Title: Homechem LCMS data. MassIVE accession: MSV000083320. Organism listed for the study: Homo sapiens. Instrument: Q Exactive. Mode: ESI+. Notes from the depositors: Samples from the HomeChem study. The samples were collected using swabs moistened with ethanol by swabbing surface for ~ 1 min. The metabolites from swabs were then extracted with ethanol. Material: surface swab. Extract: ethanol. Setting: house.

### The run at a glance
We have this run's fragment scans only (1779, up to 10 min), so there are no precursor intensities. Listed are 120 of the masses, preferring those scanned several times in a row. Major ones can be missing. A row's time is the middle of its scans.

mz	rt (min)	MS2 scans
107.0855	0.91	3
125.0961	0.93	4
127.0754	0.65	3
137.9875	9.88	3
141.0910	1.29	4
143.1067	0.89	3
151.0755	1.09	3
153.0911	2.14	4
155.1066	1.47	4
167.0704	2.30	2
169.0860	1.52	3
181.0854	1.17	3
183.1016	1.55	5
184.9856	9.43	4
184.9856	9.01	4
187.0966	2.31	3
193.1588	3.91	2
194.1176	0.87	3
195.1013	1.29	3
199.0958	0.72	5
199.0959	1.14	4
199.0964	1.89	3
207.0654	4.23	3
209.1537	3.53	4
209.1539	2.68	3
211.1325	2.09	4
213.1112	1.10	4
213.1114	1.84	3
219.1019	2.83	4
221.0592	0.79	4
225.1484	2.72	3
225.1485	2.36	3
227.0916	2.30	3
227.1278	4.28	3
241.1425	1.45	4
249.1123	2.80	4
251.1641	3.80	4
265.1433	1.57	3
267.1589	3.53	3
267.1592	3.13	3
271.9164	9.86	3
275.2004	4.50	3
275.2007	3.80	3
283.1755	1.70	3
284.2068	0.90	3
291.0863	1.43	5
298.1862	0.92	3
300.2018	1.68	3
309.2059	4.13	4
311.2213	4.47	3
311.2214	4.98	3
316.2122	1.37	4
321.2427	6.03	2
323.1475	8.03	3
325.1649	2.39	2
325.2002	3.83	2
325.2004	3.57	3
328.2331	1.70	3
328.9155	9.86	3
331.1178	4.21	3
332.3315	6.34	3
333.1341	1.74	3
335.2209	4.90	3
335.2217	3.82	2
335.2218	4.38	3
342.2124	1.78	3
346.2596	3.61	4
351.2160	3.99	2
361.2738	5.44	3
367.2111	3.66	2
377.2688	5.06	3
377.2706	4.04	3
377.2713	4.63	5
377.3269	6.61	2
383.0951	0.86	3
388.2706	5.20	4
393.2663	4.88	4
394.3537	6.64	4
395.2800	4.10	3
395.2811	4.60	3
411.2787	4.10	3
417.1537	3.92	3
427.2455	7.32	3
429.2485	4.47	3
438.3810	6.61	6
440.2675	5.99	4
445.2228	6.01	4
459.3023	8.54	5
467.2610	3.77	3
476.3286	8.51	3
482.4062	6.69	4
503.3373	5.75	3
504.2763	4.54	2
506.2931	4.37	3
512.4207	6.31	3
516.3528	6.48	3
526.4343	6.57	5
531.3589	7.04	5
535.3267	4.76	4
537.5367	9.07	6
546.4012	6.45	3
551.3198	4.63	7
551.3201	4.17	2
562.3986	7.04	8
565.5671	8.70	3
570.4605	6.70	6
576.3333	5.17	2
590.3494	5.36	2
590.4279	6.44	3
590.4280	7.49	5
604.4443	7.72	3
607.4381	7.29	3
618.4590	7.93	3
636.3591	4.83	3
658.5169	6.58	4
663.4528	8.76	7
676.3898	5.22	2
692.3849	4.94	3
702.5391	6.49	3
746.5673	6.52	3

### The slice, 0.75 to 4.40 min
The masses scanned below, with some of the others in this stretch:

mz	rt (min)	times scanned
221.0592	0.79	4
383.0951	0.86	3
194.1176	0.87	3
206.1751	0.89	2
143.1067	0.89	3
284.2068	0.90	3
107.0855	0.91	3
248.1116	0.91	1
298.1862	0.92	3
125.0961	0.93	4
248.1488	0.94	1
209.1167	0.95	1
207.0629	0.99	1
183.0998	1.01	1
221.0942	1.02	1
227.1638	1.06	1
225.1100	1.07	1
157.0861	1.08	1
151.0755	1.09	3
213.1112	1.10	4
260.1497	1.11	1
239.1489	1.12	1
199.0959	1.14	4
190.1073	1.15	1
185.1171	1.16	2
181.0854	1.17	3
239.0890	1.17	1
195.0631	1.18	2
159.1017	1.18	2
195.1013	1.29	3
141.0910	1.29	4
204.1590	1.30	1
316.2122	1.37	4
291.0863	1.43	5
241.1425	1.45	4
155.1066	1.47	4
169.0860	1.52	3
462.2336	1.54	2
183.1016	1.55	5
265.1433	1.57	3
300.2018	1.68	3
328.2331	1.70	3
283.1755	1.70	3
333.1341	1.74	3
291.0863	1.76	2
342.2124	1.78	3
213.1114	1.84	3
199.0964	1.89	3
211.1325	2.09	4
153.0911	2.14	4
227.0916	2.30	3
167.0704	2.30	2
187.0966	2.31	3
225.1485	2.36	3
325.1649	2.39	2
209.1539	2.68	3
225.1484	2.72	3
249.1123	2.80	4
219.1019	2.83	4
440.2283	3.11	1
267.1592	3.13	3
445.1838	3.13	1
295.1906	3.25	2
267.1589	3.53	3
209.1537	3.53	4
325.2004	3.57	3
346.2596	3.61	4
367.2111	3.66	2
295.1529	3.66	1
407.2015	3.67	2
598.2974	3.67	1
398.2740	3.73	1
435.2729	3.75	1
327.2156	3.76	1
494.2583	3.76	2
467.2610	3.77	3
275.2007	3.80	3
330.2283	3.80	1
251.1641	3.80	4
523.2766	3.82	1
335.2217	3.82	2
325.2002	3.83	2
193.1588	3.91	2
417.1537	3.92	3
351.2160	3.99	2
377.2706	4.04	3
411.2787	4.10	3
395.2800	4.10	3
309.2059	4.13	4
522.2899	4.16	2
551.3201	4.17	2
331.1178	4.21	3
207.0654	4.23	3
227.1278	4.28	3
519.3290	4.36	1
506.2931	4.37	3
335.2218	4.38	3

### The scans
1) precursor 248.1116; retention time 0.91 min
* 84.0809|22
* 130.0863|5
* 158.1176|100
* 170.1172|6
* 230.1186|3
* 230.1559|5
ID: Tentative composition C7H10N11+. Another ion of the same compound would help confirm this. Much of the strong signal is not assigned to this ion.

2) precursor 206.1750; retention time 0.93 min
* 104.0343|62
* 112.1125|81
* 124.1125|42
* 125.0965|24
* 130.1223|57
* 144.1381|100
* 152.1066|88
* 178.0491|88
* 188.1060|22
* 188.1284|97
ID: Tentative composition C10H24NO3+.

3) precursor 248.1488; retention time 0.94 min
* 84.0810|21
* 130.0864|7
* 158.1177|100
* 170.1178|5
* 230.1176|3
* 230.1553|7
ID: Tentative composition C11H22NO5+. A better scan would help confirm this.
Peak formulas, by exact mass:
- m/z 170.1178 C9H16NO2+
- m/z 158.1177 C8H16NO2+
- m/z 130.0864 C6H12NO2+
- m/z 84.0810 C5H10N+

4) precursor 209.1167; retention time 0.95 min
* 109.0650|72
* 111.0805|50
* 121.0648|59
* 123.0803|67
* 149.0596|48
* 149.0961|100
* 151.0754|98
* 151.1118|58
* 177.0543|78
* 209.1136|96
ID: Neutral losses: C2H4O2 to 149.0961. Low-mass fragments fit 151.1118 C10H15O+, 149.0961 C10H13O+, 123.0803 C8H11O+, 121.0648 C8H9O+, 111.0805 C7H11O+, 109.0650 C7H9O+. Formula: undetermined. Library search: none.

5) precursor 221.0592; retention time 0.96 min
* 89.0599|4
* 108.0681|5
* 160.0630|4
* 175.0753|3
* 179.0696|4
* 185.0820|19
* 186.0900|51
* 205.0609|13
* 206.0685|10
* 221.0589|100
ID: C10H10ClN4+; most likely C10H9ClN4 as [M+H]+. No structure assigned. A better scan would help confirm this.
Ranked candidates for C10H9ClN4 [M+H]+:
- 4-N-(6-chloropyridazin-3-yl)benzene-1,4-diamine, Nc1ccc(Nc2ccc(Cl)nn2)cc1, p=26%
- 4-N-(5-chloropyrimidin-2-yl)benzene-1,4-diamine, Nc1ccc(Nc2ncc(Cl)cn2)cc1, p=4%
- Nc1ccc(Nc2nccc(Cl)n2)cc1 (in silico), p=3%
- other, p=67%
Peak formulas, by exact mass:
- m/z 221.0589 C10H10ClN4+ precursor
- m/z 186.0900 C10H10N4+•
- m/z 185.0820 C10H9N4+

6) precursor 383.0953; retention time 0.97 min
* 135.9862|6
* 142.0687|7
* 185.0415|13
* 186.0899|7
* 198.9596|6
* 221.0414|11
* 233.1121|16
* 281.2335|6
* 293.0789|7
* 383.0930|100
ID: Ion formula C15H20NaO10+; adduct and structure open. A better scan would help confirm this.

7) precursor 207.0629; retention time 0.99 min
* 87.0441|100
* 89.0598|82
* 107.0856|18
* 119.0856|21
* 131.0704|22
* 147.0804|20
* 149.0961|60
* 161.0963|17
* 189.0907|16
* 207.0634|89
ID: Tentative composition C9H12NaO4+. Another ion of the same compound would help confirm this.
Peak formulas, by exact mass:
- m/z 207.0634 C9H12NaO4+ precursor
- m/z 131.0704 C6H11O3+
- m/z 89.0598 C4H9O2+
- m/z 87.0441 C4H7O2+

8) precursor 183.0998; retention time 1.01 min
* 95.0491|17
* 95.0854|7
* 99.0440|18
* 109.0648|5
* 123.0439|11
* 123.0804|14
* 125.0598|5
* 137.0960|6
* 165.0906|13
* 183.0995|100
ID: Low-mass fragments fit 137.0960 C9H13O+, 125.0598 C7H9O2+, 123.0804 C8H11O+, 123.0439 C7H7O2+, 109.0648 C7H9O+, 99.0440 C5H7O2+, 95.0854 C7H11+, 95.0491 C6H7O+. Formula: undetermined. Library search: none.

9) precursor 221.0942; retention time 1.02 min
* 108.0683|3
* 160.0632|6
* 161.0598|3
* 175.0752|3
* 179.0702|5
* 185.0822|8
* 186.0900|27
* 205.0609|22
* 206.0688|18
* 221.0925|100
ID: Formula: undetermined. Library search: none.

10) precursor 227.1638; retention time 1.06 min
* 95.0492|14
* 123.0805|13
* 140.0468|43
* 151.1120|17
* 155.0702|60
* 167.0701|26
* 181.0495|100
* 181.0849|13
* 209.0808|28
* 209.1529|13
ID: C13H23O3+; most likely C13H22O3 as [M+H]+. No structure assigned.

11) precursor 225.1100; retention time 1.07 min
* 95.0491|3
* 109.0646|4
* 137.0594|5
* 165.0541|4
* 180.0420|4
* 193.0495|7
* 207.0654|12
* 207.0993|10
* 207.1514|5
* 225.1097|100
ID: Tentative composition C10H18NaO4+. A better scan would help confirm this.
Peak formulas, by exact mass:
- m/z 225.1097 C10H18NaO4+ precursor
- m/z 207.0993 C10H16NaO3+
- m/z 137.0594 C8H9O2+
- m/z 109.0646 C7H9O+
- m/z 95.0491 C6H7O+

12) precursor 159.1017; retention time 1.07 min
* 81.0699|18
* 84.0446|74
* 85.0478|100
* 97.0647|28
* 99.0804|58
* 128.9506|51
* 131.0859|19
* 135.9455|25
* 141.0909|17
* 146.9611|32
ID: C8H15O3+; most likely C8H14O3 as [M+H]+. No structure assigned. Much of the strong signal is not assigned to this ion.

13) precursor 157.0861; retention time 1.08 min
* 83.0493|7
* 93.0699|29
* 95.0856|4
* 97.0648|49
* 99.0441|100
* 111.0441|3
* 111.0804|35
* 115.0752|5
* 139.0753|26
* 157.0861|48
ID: Ion formula C8H13O3+; adduct and structure open. A better scan would help confirm this.
Peak formulas, by exact mass:
- m/z 157.0861 C8H13O3+ precursor
- m/z 139.0753 C8H11O2+
- m/z 115.0752 C6H11O2+
- m/z 111.0804 C7H11O+
- m/z 99.0441 C5H7O2+
- m/z 97.0648 C6H9O+
- m/z 93.0699 C7H9+
- m/z 83.0493 C5H7O+

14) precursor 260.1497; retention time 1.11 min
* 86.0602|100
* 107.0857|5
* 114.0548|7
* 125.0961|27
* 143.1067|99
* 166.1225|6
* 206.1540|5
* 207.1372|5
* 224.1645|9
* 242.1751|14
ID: Tentative composition C12H22NO5+.
Peak formulas, by exact mass:
- m/z 166.1225 C10H16NO+
- m/z 143.1067 C8H15O2+
- m/z 114.0548 C5H8NO2+
- m/z 107.0857 C8H11+
- m/z 86.0602 C4H8NO+

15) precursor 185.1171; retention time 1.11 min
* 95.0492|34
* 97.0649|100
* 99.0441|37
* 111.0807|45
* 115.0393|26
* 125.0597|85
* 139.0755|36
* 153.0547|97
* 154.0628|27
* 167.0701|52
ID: C10H17O3+; most likely C10H16O3 as [M+H]+. No structure assigned.
Peak formulas, by exact mass:
- m/z 139.0755 C8H11O2+
- m/z 125.0597 C7H9O2+
- m/z 115.0393 C5H7O3+
- m/z 111.0807 C7H11O+
- m/z 99.0441 C5H7O2+
- m/z 97.0649 C6H9O+
- m/z 95.0492 C6H7O+

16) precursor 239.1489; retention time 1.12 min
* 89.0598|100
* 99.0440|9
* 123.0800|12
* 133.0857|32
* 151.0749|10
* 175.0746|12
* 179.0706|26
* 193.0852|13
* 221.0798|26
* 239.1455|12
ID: Tentatively pentaethylene glycol, OCCOCCOCCOCCOCCO or a related isomer (C10H22O6, [M+H]+).
Ranked candidates for C10H22O6 [M+H]+:
- pentaethylene glycol, OCCOCCOCCOCCOCCO, p=50%
- other, p=50%
Peak formulas, by exact mass:
- m/z 151.0749 C9H11O2+
- m/z 133.0857 C6H13O3+
- m/z 123.0800 C8H11O+
- m/z 99.0440 C5H7O2+
- m/z 89.0598 C4H9O2+

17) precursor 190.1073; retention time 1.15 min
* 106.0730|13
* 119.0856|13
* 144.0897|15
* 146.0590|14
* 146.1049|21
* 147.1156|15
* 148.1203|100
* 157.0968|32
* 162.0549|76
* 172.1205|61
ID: Tentative composition C8H16NO4+. A better scan would help confirm this. Much of the strong signal is not assigned to this ion.

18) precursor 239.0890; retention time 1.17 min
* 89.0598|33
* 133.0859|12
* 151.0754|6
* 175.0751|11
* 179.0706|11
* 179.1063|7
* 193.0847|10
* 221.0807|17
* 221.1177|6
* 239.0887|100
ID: C10H16NaO5+; most likely C10H16O5 as [M+Na]+. No structure assigned.
Peak formulas, by exact mass:
- m/z 239.0887 C10H16NaO5+ precursor
- m/z 179.0706 C10H11O3+
- m/z 151.0754 C9H11O2+
- m/z 133.0859 C6H13O3+
- m/z 89.0598 C4H9O2+

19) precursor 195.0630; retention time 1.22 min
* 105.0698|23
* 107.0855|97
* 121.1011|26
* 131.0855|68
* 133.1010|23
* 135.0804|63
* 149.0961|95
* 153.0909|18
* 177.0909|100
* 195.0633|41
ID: Tentative composition C8H12NaO4+.

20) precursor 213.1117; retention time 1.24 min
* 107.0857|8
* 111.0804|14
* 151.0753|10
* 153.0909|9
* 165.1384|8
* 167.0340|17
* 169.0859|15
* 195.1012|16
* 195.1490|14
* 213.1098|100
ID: Neutral losses: H2O to 195.1012, C2H4O2 to 153.0909. Low-mass fragments fit 111.0804 C7H11O+, 107.0857 C8H11+. Formula: undetermined. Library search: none.

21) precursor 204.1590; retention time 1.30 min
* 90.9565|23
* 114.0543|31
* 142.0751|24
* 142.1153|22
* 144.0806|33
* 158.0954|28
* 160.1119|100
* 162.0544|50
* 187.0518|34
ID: Tentative composition C10H22NO3+. A better scan would help confirm this.

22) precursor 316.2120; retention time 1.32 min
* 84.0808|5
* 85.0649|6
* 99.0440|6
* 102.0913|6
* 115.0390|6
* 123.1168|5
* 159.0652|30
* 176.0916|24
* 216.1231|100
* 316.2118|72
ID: Tentatively COC(=O)CCC(=O)OCCN1C(C)(C)CC(O)CC1(C)C (C16H29NO5, [M+H]+).
Ranked candidates for C16H29NO5 [M+H]+:
- COC(=O)CCC(=O)OCCN1C(C)(C)CC(O)CC1(C)C, p=66%
- C=C(CC(=O)OC)OOCCN1C(C)(C)CC(O)CC1(C)C, p=6%
- COC(=O)CCC(=O)OCCN1C(C)(C)CCC(O)C1(C)C, p=3%
- other, p=25%
Peak formulas, by exact mass:
- m/z 316.2118 C16H30NO5+ precursor
- m/z 216.1231 C10H18NO4+
- m/z 176.0916 C7H14NO4+
- m/z 159.0652 C7H11O4+
- m/z 123.1168 C9H15+
- m/z 115.0390 C5H7O3+
- m/z 102.0913 C5H12NO+
- m/z 99.0440 C5H7O2+
- m/z 85.0649 C5H9O+
- m/z 84.0808 C5H10N+

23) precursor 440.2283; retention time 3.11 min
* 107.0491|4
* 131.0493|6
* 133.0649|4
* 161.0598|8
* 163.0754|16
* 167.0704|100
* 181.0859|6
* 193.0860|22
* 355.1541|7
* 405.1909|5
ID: Tentatively 5,5'-Dimethoxysecoisolariciresinol, COc1cc(CC(CO)C(CO)Cc2cc(OC)c(O)c(OC)c2)cc(OC)c1O (C22H30O8, [M+NH4]+). Class: Dibenzylbutane lignans.
Ranked candidates for C22H30O8 [M+NH4]+:
- 5,5'-Dimethoxysecoisolariciresinol, COc1cc(CC(CO)C(CO)Cc2cc(OC)c(O)c(OC)c2)cc(OC)c1O, p=54%
- other, p=46%
Peak formulas, by exact mass:
- m/z 405.1909 C22H29O7+
- m/z 355.1541 C21H23O5+
- m/z 193.0860 C11H13O3+
- m/z 181.0859 C10H13O3+
- m/z 167.0704 C9H11O3+
- m/z 163.0754 C10H11O2+
- m/z 161.0598 C10H9O2+
- m/z 131.0493 C9H7O+
- m/z 107.0491 C7H7O+

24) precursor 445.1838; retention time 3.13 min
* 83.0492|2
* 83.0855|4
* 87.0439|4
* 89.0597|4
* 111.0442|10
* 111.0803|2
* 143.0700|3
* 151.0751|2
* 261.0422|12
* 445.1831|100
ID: Appears at about the same time as scan 23, and the two masses fit one molecule, C22H30O8, as [M+NH4]+ there and [M+Na]+ here. That would make the ion C22H30NaO8+.
Peak formulas, by exact mass:
- m/z 445.1831 C22H30NaO8+ precursor
- m/z 151.0751 C9H11O2+
- m/z 143.0700 C7H11O3+
- m/z 111.0803 C7H11O+
- m/z 111.0442 C6H7O2+
- m/z 89.0597 C4H9O2+
- m/z 87.0439 C4H7O2+
- m/z 83.0855 C6H11+
- m/z 83.0492 C5H7O+

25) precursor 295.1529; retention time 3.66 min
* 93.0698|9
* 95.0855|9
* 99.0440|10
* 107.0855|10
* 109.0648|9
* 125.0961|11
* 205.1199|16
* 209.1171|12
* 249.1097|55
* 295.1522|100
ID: Tentative composition C14H24NaO5+. Another ion of the same compound would help confirm this.
Peak formulas, by exact mass:
- m/z 295.1522 C14H24NaO5+ precursor
- m/z 249.1097 C12H18NaO4+
- m/z 209.1171 C12H17O3+
- m/z 205.1199 C11H18NaO2+
- m/z 109.0648 C7H9O+
- m/z 107.0855 C8H11+
- m/z 99.0440 C5H7O2+
- m/z 95.0855 C7H11+
- m/z 93.0698 C7H9+

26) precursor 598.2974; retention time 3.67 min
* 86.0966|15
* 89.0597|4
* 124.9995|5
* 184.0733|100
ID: Low-mass fragments fit 86.0966 C5H12N+. Ranked ion formulas (unconfirmed): C31H45NNaO9+ 0.21; C28H44N3O11+ 0.16. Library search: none.

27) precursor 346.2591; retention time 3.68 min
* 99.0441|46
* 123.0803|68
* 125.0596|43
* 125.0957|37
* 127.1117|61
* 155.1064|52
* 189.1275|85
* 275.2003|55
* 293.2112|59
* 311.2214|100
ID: C18H36NO5+; most likely C18H32O5 as [M+NH4]+. No structure assigned.
Peak formulas, by exact mass:
- m/z 311.2214 C18H31O4+
- m/z 293.2112 C18H29O3+
- m/z 275.2003 C18H27O2+
- m/z 189.1275 C13H17O+
- m/z 155.1064 C9H15O2+
- m/z 127.1117 C8H15O+
- m/z 125.0596 C7H9O2+
- m/z 123.0803 C8H11O+
- m/z 99.0441 C5H7O2+

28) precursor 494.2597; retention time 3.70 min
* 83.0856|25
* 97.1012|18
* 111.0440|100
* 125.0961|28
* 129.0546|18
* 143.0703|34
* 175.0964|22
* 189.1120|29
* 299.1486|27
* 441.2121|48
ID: Tentative composition C22H40NO11+.
Peak formulas, by exact mass:
- m/z 441.2121 C22H33O9+
- m/z 299.1486 C15H23O6+
- m/z 189.1120 C9H17O4+
- m/z 175.0964 C8H15O4+
- m/z 143.0703 C7H11O3+
- m/z 129.0546 C6H9O3+
- m/z 111.0440 C6H7O2+
- m/z 97.1012 C7H13+
- m/z 83.0856 C6H11+

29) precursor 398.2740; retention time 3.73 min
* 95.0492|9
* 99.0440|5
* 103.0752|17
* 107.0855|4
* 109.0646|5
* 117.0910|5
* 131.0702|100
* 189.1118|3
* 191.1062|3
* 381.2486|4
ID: C18H40NO8+; most likely C18H36O8 as [M+NH4]+. No structure assigned.
Peak formulas, by exact mass:
- m/z 131.0702 C6H11O3+
- m/z 117.0910 C6H13O2+
- m/z 109.0646 C7H9O+
- m/z 107.0855 C8H11+
- m/z 103.0752 C5H11O2+
- m/z 99.0440 C5H7O2+
- m/z 95.0492 C6H7O+

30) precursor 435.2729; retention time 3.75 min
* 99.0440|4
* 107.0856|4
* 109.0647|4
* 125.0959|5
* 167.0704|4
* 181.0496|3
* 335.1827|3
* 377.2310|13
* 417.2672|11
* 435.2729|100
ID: Low-mass fragments fit 109.0647 C7H9O+, 107.0856 C8H11+, 99.0440 C5H7O2+. Formula: undetermined. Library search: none.

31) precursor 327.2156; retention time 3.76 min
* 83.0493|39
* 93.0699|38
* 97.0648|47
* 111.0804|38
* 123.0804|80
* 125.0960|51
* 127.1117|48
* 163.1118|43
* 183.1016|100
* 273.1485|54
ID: C18H31O5+; most likely C18H30O5 as [M+H]+. No structure assigned.
Peak formulas, by exact mass:
- m/z 183.1016 C10H15O3+
- m/z 163.1118 C11H15O+
- m/z 127.1117 C8H15O+
- m/z 123.0804 C8H11O+
- m/z 111.0804 C7H11O+
- m/z 97.0648 C6H9O+
- m/z 93.0699 C7H9+
- m/z 83.0493 C5H7O+

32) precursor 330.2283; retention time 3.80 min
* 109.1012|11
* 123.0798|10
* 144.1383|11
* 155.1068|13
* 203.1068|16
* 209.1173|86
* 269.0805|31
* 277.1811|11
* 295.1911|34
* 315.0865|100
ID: C17H32NO5+; most likely C17H28O5 as [M+NH4]+. No structure assigned. Much of the strong signal is not assigned to this ion.

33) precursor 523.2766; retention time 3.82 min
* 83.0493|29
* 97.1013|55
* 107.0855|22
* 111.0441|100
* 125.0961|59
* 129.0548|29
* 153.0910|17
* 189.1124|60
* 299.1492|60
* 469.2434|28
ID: Tentative composition C24H43O12+. Another ion of the same compound would help confirm this.
Peak formulas, by exact mass:
- m/z 469.2434 C24H37O9+
- m/z 299.1492 C15H23O6+
- m/z 189.1124 C9H17O4+
- m/z 153.0910 C9H13O2+
- m/z 129.0548 C6H9O3+
- m/z 111.0441 C6H7O2+
- m/z 107.0855 C8H11+
- m/z 97.1013 C7H13+
- m/z 83.0493 C5H7O+

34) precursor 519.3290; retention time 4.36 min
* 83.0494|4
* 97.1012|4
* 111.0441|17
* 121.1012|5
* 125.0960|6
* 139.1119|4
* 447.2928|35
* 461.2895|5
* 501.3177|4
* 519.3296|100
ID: Tentative composition C25H47N2O9+. Another ion of the same compound would help confirm this.
Peak formulas, by exact mass:
- m/z 519.3296 C25H47N2O9+ precursor
- m/z 501.3177 C25H45N2O8+
- m/z 139.1119 C9H15O+
- m/z 111.0441 C6H7O2+
- m/z 97.1012 C7H13+
- m/z 83.0494 C5H7O+

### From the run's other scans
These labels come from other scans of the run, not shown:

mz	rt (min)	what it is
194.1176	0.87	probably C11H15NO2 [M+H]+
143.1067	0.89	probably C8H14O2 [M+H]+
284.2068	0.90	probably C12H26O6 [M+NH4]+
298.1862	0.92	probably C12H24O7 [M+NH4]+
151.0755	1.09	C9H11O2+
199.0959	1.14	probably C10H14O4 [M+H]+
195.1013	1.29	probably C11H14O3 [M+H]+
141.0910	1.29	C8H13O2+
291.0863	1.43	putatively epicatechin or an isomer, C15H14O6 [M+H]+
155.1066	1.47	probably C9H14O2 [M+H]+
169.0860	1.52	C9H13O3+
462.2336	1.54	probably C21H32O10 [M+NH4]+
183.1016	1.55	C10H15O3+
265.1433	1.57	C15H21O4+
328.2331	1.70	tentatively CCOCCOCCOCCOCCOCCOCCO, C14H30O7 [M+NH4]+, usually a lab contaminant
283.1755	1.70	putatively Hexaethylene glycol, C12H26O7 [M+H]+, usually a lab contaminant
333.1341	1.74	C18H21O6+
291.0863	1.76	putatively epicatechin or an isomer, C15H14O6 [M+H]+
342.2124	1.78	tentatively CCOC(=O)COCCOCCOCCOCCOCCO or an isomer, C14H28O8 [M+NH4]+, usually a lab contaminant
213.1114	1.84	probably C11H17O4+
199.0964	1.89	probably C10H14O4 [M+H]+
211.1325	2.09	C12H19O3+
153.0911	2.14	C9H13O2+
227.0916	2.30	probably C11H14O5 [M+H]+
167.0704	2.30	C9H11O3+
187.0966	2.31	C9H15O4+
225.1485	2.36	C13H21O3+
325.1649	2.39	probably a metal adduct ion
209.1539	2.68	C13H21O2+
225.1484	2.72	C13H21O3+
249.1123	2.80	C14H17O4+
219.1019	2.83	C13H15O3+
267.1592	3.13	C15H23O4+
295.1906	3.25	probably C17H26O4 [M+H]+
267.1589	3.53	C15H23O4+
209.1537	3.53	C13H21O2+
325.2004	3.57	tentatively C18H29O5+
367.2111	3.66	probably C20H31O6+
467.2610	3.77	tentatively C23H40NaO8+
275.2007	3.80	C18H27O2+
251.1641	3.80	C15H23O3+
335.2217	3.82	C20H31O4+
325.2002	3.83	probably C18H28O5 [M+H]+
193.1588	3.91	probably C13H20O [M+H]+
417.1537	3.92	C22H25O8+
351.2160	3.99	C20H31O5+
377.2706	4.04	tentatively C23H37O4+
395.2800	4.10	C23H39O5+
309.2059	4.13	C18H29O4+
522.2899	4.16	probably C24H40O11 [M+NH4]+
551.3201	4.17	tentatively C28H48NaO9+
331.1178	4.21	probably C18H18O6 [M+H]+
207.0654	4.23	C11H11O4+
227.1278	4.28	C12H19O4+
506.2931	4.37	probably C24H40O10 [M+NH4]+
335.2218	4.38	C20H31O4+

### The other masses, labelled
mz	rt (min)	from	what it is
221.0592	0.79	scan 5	probably C10H9ClN4 [M+H]+
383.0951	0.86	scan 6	probably C15H20NaO10+
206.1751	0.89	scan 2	tentatively C10H24NO3+
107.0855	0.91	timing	probably [M+H-2H2O]+ of the molecule that gives 143.1067 (C8H14O2)
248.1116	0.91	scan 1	tentatively C7H10N11+ (the spectrum may be mixed)
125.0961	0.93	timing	probably [M+H-H2O]+ of the molecule that gives 143.1067 (C8H14O2)
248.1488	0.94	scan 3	tentatively C11H22NO5+
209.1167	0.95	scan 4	unknown
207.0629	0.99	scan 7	tentatively C9H12NaO4+
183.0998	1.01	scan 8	unknown
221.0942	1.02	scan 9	unknown
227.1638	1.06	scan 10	probably C13H22O3 [M+H]+
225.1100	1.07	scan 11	tentatively C10H18NaO4+
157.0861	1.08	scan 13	probably C8H13O3+
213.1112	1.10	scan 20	unknown
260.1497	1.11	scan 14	tentatively C12H22NO5+
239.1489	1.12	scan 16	tentatively pentaethylene glycol or an isomer, C10H22O6 [M+H]+, usually a lab contaminant
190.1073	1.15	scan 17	tentatively C8H16NO4+ (the spectrum may be mixed)
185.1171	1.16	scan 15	probably C10H16O3 [M+H]+
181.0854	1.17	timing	probably [M+H-H2O]+ of the molecule that gives 199.0959 (C10H14O4)
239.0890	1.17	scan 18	probably C10H16O5 [M+Na]+
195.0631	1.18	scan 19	tentatively C8H12NaO4+
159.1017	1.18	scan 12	probably C8H14O3 [M+H]+ (the spectrum may be mixed)
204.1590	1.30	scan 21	tentatively C10H22NO3+
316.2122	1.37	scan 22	tentatively COC(=O)CCC(=O)OCCN1C(C)(C)CC(O)CC1(C)C, C16H29NO5 [M+H]+, usually a lab contaminant
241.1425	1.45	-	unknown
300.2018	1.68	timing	probably [M+NH4]+ of the molecule that gives 283.1755 (putatively Hexaethylene glycol), usually a lab contaminant
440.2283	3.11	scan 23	tentatively 5,5'-Dimethoxysecoisolariciresinol, C22H30O8 [M+NH4]+
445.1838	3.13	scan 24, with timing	probably [M+Na]+ of the molecule that gives 440.2283 (tentatively 5,5'-Dimethoxysecoisolariciresinol)
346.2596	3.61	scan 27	probably C18H32O5 [M+NH4]+
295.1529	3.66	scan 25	tentatively C14H24NaO5+
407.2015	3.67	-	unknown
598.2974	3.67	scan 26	unknown
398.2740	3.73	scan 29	probably C18H36O8 [M+NH4]+
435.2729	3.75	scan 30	unknown
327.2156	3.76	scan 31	probably C18H30O5 [M+H]+
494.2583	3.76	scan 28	tentatively C22H40NO11+
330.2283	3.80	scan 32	probably C17H28O5 [M+NH4]+ (the spectrum may be mixed)
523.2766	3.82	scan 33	tentatively C24H43O12+
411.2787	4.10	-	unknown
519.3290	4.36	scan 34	tentatively C25H47N2O9+

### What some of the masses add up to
- At 0.89 min, 3 masses probably come from one molecule, C8H14O2: 143.1067 [M+H]+, 125.0961 [M+H-H2O]+ and 107.0855 [M+H-2H2O]+.
- At 1.14 min, 2 masses probably come from one molecule, C10H14O4: 199.0959 [M+H]+ and 181.0854 [M+H-H2O]+.
- At 1.70 min, 2 masses probably come from one molecule, putatively Hexaethylene glycol (C12H26O7), usually a lab contaminant: 283.1755 [M+H]+ and 300.2018 [M+NH4]+.
- At 3.11 min, 2 masses probably come from one molecule, tentatively 5,5'-Dimethoxysecoisolariciresinol (C22H30O8): 440.2283 [M+NH4]+ and 445.1838 [M+Na]+.